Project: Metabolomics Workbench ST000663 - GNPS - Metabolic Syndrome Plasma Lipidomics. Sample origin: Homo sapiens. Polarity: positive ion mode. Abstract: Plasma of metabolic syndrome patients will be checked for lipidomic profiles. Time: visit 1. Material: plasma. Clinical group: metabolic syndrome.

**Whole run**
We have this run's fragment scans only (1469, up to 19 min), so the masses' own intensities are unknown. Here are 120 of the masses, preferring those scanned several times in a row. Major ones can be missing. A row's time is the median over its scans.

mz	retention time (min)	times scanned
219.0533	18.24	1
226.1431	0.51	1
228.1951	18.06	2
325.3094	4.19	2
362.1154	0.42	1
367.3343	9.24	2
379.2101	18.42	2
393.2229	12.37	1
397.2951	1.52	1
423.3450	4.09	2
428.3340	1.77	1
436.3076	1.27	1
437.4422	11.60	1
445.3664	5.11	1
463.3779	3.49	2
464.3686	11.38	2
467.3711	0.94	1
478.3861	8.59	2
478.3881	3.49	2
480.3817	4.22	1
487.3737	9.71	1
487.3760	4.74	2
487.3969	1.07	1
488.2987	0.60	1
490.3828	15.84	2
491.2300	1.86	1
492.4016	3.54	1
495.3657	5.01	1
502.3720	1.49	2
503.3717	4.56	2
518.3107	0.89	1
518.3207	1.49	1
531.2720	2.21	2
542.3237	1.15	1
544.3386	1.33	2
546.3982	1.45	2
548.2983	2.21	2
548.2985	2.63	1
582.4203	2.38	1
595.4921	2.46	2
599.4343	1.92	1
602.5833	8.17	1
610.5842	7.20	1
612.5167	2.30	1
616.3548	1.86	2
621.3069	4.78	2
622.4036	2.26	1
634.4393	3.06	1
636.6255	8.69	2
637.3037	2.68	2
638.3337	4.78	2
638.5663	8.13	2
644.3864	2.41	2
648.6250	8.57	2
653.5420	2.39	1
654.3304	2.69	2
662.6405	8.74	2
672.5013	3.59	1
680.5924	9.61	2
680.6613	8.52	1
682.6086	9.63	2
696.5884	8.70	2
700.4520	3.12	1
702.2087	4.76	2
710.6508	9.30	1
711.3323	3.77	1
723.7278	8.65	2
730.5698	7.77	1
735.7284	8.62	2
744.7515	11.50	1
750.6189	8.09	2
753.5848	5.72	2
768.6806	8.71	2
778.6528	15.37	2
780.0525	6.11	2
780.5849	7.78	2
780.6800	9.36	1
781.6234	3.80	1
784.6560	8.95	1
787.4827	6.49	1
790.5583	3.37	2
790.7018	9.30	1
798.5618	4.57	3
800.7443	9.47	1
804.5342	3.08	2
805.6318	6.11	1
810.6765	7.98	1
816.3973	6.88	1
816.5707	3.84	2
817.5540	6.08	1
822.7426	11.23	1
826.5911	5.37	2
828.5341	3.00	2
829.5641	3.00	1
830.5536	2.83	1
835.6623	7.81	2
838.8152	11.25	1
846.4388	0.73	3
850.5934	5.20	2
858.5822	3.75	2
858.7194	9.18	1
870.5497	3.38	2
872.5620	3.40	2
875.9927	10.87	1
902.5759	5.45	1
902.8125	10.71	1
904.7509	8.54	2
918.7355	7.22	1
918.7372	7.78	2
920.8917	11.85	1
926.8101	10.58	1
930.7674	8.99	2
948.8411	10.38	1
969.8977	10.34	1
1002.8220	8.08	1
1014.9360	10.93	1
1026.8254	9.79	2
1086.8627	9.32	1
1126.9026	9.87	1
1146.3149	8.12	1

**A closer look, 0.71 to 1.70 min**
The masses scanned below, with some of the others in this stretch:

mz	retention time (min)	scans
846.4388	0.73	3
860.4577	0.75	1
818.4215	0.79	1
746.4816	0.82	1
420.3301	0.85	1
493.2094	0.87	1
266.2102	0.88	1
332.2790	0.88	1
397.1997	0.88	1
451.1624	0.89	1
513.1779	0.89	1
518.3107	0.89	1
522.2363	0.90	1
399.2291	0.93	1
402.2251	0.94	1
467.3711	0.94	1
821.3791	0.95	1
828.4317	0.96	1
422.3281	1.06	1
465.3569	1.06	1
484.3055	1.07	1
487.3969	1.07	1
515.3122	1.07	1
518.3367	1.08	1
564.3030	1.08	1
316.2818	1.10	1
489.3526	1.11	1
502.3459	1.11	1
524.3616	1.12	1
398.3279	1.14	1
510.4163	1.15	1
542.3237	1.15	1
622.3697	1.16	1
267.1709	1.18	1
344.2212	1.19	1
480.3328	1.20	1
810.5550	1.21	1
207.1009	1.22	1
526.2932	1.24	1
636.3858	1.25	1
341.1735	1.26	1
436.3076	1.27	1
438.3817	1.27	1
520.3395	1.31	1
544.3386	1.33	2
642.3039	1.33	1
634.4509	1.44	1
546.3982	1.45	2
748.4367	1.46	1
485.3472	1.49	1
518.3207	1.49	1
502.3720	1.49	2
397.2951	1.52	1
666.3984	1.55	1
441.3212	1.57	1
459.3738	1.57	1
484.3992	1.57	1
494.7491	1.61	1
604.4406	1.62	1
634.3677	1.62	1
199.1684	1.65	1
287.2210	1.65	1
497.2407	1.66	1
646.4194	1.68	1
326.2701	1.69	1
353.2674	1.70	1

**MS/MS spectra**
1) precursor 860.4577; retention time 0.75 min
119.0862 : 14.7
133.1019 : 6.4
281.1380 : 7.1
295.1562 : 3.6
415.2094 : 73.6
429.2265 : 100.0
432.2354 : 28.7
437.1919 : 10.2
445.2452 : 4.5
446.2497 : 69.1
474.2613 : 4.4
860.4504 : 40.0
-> By mass alone: 133.1019 C10H13+, 119.0862 C9H11+. No formula scored well. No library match.

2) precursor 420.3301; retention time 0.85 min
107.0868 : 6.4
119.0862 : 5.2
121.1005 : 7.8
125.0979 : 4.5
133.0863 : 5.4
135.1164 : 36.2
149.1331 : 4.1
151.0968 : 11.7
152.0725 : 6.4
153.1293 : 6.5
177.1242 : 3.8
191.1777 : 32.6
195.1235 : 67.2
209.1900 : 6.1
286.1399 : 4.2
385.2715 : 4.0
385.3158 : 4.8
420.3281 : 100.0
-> C22H46NO6+; most likely C22H42O6 as [M+NH4]+. No structure assigned.
Peak assignments:
  420.3281 C22H46NO6+ (precursor)
  209.1900 C14H25O+
  195.1235 C8H19O5+
  191.1777 C14H23+
  151.0968 C6H15O4+
  149.1331 C11H17+
  135.1164 C10H15+
  121.1005 C9H13+
  119.0862 C9H11+

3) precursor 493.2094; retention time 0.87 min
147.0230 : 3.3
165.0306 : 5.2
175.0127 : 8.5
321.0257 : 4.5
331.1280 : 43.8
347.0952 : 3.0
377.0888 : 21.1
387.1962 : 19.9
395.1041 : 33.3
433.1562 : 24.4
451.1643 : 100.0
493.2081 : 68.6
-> Best ion formula, uncertain: C22H39O8P2+. This ion alone may not settle the call.
Peak assignments:
  493.2081 C22H39O8P2+ (precursor)
  451.1643 C19H33O8P2+ (C3H6 lost)
  433.1562 C19H31O7P2+ (C3H8O lost)
  395.1041 C15H25O8P2+ (C7H14 lost)
  377.0888 C15H23O7P2+ (C7H16O lost)
  321.0257 C11H15O7P2+ (C11H24O lost)
  165.0306 C5H10O4P+

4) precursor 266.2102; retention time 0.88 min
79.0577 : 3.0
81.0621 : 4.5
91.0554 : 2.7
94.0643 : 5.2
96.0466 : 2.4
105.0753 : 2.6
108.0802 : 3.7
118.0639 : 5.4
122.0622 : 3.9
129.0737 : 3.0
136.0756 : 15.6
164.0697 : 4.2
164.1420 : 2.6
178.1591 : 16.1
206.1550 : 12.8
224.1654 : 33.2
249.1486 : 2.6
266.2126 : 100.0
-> Ion formula C16H28NO2+; adduct and structure open.
Peak assignments:
  266.2126 C16H28NO2+ (precursor)
  224.1654 C13H22NO2+ (C3H6 lost)
  206.1550 C13H20NO+ (C3H8O lost)
  178.1591 C12H20N+ (C4H8O2 lost)
  164.1420 C11H18N+ (C5H10O2 lost)
  136.0756 C8H10NO+ (C8H18O lost)
  118.0639 C8H8N+
  108.0802 C7H10N+ (C9H18O2 lost)
  94.0643 C6H8N+ (C10H20O2 lost)

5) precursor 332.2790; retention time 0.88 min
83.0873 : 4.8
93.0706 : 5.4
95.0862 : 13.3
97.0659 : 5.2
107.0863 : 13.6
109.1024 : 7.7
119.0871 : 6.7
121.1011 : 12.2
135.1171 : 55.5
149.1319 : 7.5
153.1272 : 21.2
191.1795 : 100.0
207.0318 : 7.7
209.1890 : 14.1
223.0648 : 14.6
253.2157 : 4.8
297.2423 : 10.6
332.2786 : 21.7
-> C18H38NO4+; most likely C18H34O4 as [M+NH4]+. No structure assigned.

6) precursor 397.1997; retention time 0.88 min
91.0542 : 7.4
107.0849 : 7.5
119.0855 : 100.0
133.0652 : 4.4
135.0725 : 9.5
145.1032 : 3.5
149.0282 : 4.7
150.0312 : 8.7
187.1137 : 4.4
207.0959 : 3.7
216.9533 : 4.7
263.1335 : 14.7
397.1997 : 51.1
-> Ion formula C24H29O5+; adduct and structure open.
Peak assignments:
  397.1997 C24H29O5+ (precursor)
  133.0652 C9H9O+
  119.0855 C9H11+
  107.0849 C8H11+
  91.0542 C7H7+
Chance of each structure for C24H30O6 [M+H-H2O]+:
  Dimethyldibenzylidene sorbitol, Cc1ccc(C2OC3COC(c4ccc(C)c(C)c4)OC3C(C(O)CO)O2)cc1C, p=0.21
  Cc1ccc(C)c(C2OC3COC(c4cc(C)ccc4C)OC3C(C(O)CO)O2)c1, p=0.04
  something else, p=0.75

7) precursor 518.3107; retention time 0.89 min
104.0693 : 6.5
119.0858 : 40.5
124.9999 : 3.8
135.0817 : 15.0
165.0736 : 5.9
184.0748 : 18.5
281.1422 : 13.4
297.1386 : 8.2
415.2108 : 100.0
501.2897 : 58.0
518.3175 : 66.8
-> By mass alone: 119.0858 C9H11+, 104.0693 C4H10NO2+. No formula scored well. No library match.

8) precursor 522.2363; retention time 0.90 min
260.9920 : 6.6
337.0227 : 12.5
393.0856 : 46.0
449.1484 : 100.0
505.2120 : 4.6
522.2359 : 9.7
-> Ranked ion formulas (unconfirmed): C23H40NO10S+ 0.20. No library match.

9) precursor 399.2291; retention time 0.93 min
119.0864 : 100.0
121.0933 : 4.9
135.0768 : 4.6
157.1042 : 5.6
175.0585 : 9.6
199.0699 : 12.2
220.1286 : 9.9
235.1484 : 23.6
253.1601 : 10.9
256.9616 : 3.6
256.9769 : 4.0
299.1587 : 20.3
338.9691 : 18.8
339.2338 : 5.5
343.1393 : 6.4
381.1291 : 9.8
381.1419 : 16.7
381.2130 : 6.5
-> By mass alone: 119.0864 C9H11+. Ranked ion formulas (unconfirmed): C20H35N2O4S+ 0.13. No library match.

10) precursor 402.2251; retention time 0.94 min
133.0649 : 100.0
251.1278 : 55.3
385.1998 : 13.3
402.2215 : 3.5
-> Best ion formula, uncertain: C23H32NO5+.
Peak assignments:
  385.1998 C23H29O5+ (NH3 lost)
  251.1278 C14H19O4+ (C9H13NO lost)
  133.0649 C9H9O+

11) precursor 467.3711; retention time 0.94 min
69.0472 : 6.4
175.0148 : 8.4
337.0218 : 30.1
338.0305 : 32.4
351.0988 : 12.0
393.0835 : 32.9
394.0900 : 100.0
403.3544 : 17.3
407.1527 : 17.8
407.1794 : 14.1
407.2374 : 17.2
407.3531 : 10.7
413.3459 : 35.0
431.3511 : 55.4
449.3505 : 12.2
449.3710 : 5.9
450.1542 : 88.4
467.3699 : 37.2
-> Best ion formula, uncertain: C28H51O5+. A better scan would help confirm this. Much of the strong signal is not assigned to this ion.

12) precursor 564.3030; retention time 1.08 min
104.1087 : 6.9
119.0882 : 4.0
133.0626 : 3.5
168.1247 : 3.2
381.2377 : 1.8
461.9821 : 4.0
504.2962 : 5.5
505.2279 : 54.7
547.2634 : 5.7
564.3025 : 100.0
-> Probably LPC 20:5, C28H48NO7P, as [M+Na]+. This ion alone may not settle the call.
Peak assignments:
  564.3025 C28H48NNaO7P+ (precursor)
  505.2279 C25H39NaO7P+ (C3H9N lost)
  133.0626 C7H10NaO+

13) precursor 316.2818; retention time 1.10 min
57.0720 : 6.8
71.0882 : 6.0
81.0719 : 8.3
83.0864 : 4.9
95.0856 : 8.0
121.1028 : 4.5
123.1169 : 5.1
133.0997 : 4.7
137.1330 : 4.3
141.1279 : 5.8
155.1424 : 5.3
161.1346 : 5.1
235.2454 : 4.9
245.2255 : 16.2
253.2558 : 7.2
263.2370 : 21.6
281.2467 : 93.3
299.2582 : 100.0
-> Level 3: related to the [M+NH4]+ ion of Nephromopsic acid, CCCCCCCCCCCCCC1OC(=O)C(C)C1C(=O)O, with -CO (-27.9949 Da). Formula C18H34O3, [M+NH4]+. The formula is firmer than the structure.
Peak assignments:
  299.2582 C18H35O3+ (NH3 lost)
  281.2467 C18H33O2+ (H2O + NH3 lost)
  263.2370 C18H31O+ (2 H2O + NH3 lost)
  245.2255 C18H29+
  137.1330 C10H17+
  133.0997 C10H13+
  123.1169 C9H15+
  95.0856 C7H11+
  83.0864 C6H11+

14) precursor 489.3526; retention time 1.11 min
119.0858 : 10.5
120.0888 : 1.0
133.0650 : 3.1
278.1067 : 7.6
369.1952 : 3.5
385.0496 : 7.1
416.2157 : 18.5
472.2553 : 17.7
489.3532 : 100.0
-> Best ion formula, uncertain: C28H50NaO5+. This ion alone may not settle the call.

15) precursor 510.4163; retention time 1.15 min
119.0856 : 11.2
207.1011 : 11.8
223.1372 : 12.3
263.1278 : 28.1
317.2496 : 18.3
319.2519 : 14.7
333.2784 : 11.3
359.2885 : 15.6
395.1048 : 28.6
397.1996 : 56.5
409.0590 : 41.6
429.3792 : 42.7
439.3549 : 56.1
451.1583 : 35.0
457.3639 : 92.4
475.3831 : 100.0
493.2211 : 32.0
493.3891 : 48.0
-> Best ion formula, uncertain: C30H56NO5+. A better scan would help confirm this.

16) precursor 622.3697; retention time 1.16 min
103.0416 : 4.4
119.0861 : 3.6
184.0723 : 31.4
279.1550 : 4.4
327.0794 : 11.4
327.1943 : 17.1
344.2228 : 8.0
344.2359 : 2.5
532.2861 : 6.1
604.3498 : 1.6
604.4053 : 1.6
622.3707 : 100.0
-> Probably PC 22:2;O2, C30H56NO10P, as [M+H]+.
Peak assignments:
  622.3707 C30H57NO10P+ (precursor)
  344.2359 C18H35NO3P+
  184.0723 C5H15NO4P+
  119.0861 C9H11+
  103.0416 C7H5N+•

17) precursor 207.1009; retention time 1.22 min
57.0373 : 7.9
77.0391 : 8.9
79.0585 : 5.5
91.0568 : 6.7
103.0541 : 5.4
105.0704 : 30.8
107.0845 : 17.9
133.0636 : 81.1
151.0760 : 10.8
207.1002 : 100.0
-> Ion formula C12H15O3+; adduct and structure open.
Peak assignments:
  207.1002 C12H15O3+ (precursor)
  151.0760 C9H11O2+ (C3H4O lost)
  133.0636 C9H9O+ (C3H6O2 lost)
  107.0845 C8H11+ (C4H4O3 lost)
  105.0704 C8H9+ (C4H6O3 lost)
  103.0541 C8H7+ (C4H8O3 lost)
  77.0391 C6H5+ (C6H10O3 lost)

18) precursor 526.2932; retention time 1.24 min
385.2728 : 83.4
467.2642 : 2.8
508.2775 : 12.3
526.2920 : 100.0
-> Level 3: C27H44NO7P | [M+H]+ | LPE 22:6 or isomer. Compound class: lysophosphatidylethanolamine.
Peak assignments:
  526.2920 C27H45NO7P+ (precursor)
  385.2728 C25H37O3+ (C2H8NO4P lost)

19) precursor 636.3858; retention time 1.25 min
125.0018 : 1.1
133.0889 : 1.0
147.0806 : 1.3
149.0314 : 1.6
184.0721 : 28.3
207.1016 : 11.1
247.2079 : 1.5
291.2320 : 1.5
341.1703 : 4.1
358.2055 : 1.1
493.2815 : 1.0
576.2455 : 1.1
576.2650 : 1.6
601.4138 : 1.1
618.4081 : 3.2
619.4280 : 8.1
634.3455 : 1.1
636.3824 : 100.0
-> Best ion formula, uncertain: C31H59NO10P+.
Peak assignments:
  636.3824 C31H59NO10P+ (precursor)
  341.1703 C14H30O7P+
  291.2320 C19H31O2+
  207.1016 C12H15O3+
  184.0721 C5H15NO4P+
  147.0806 C10H11O+

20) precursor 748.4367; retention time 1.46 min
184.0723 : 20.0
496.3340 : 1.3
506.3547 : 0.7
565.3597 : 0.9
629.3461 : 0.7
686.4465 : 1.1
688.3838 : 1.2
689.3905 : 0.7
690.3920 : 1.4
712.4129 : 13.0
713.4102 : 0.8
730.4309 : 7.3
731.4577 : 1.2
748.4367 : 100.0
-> Precursor loses H2O to 730.4309. Ranked ion formulas (unconfirmed): C37H67NO12P+ 0.22. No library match.

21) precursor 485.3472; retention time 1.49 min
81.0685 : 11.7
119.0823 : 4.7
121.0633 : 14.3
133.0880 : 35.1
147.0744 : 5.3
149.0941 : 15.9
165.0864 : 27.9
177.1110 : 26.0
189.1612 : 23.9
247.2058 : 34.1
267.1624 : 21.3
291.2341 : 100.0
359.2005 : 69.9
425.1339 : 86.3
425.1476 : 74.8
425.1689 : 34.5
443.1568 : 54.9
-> Ion formula C27H49O7+; adduct and structure open. A better scan would help confirm this.

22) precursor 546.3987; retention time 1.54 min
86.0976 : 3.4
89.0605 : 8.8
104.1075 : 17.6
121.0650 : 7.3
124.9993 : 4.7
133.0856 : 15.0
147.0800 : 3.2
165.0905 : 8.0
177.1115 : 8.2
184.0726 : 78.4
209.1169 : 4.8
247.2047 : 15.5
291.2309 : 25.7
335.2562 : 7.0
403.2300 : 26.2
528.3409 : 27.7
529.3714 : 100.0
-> By mass alone: 104.1075 C5H14NO+, 89.0605 C4H9O2+. Often a marker: 104.1075 (choline); isomers are possible. No formula scored well. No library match.

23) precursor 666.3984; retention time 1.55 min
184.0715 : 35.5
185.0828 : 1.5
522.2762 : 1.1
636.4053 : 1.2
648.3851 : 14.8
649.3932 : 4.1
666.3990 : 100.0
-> No formula scored well. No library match.

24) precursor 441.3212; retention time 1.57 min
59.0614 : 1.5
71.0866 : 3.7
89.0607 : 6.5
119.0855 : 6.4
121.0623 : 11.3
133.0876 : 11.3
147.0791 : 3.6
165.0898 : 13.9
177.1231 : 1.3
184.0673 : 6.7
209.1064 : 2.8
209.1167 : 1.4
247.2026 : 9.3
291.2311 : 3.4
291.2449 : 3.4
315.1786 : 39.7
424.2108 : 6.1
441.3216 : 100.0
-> C25H45O6+; most likely C25H44O6 as [M+H]+. No structure assigned.
Peak assignments:
  441.3216 C25H45O6+ (precursor)
  315.1786 C16H27O6+ (C9H18 lost)
  291.2311 C19H31O2+ (C6H14O4 lost)
  165.0898 C10H13O2+
  147.0791 C10H11O+
  119.0855 C9H11+
  71.0866 C5H11+

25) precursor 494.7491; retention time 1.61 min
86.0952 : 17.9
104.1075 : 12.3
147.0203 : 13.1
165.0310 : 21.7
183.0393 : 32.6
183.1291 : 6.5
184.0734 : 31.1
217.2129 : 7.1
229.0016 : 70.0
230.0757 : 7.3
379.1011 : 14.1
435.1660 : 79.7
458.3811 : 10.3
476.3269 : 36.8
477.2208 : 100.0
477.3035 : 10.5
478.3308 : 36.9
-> By mass alone: 104.1075 C5H14NO+, 86.0952 C5H12N+. No formula scored well. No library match.

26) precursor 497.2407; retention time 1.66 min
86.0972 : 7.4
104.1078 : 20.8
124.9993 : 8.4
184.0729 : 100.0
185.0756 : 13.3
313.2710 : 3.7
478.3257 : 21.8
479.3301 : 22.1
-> By mass alone: 104.1078 C5H14NO+, 86.0972 C5H12N+. Often a marker: 104.1078 (choline); isomers are possible. No formula scored well. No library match.

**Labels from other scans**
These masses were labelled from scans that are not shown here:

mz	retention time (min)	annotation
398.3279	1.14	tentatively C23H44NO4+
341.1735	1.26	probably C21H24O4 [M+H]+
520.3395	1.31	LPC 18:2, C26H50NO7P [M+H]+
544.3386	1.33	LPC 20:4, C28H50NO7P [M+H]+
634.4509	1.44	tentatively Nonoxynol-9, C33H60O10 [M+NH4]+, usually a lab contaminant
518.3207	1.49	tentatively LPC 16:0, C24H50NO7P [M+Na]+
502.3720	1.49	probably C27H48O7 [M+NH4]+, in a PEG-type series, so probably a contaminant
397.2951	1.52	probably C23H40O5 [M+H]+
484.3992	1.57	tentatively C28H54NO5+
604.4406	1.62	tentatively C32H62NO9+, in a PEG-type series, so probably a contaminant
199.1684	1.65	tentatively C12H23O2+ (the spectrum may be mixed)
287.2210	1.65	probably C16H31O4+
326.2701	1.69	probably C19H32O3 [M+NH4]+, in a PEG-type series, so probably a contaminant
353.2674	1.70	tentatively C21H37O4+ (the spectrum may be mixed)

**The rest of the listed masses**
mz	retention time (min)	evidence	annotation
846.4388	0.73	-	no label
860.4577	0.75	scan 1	no label
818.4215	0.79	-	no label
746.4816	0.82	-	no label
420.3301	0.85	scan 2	probably C22H42O6 [M+NH4]+
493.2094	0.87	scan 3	tentatively C22H39O8P2+
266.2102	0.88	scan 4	C16H28NO2+
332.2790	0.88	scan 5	probably C18H34O4 [M+NH4]+
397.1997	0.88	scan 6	C24H29O5+
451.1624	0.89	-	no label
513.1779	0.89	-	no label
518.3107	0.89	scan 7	no label
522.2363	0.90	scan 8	no label
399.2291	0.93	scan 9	no label
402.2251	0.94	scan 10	tentatively C23H32NO5+
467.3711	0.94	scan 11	tentatively C28H51O5+ (the spectrum may be mixed)
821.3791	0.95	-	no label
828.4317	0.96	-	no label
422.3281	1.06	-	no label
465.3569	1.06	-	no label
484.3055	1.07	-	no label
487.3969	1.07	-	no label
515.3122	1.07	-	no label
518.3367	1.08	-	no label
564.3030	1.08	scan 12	likely LPC 20:5, C28H48NO7P [M+Na]+
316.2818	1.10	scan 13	probably C18H34O3 [M+NH4]+
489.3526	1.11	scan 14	tentatively C28H50NaO5+
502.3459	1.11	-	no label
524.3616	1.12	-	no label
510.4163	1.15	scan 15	tentatively C30H56NO5+
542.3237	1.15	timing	probably [M+H]+ of the molecule that gives 564.3030 (likely LPC 20:5)
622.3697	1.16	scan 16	likely PC 22:2;O2, C30H56NO10P [M+H]+
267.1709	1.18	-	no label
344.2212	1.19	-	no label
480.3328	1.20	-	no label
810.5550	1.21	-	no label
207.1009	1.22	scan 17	C12H15O3+
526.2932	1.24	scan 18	tentatively LPE 22:6 or an isomer, C27H44NO7P [M+H]+
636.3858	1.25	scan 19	tentatively C31H59NO10P+
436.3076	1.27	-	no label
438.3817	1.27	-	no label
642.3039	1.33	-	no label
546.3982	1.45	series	probably a PEG-type polymer or detergent, one of a series 44.026 Da apart in neutral mass
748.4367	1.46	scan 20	no label
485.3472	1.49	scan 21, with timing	probably [M+H]+ of the molecule that gives 502.3720 (C27H48O7), in a PEG-type series, so probably a contaminant
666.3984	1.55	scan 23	no label
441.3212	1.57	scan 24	probably C25H44O6 [M+H]+
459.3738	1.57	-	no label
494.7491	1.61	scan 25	no label
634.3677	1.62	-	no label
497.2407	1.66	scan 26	no label
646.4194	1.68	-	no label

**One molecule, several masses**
- At 1.08 min, 2 masses probably come from one molecule, likely LPC 20:5 (C28H48NO7P): 564.3030 [M+Na]+ and 542.3237 [M+H]+.
- At 1.49 min, 2 masses probably come from one molecule, C27H48O7, in a PEG-type series, so probably a contaminant: 502.3720 [M+NH4]+ and 485.3472 [M+H]+.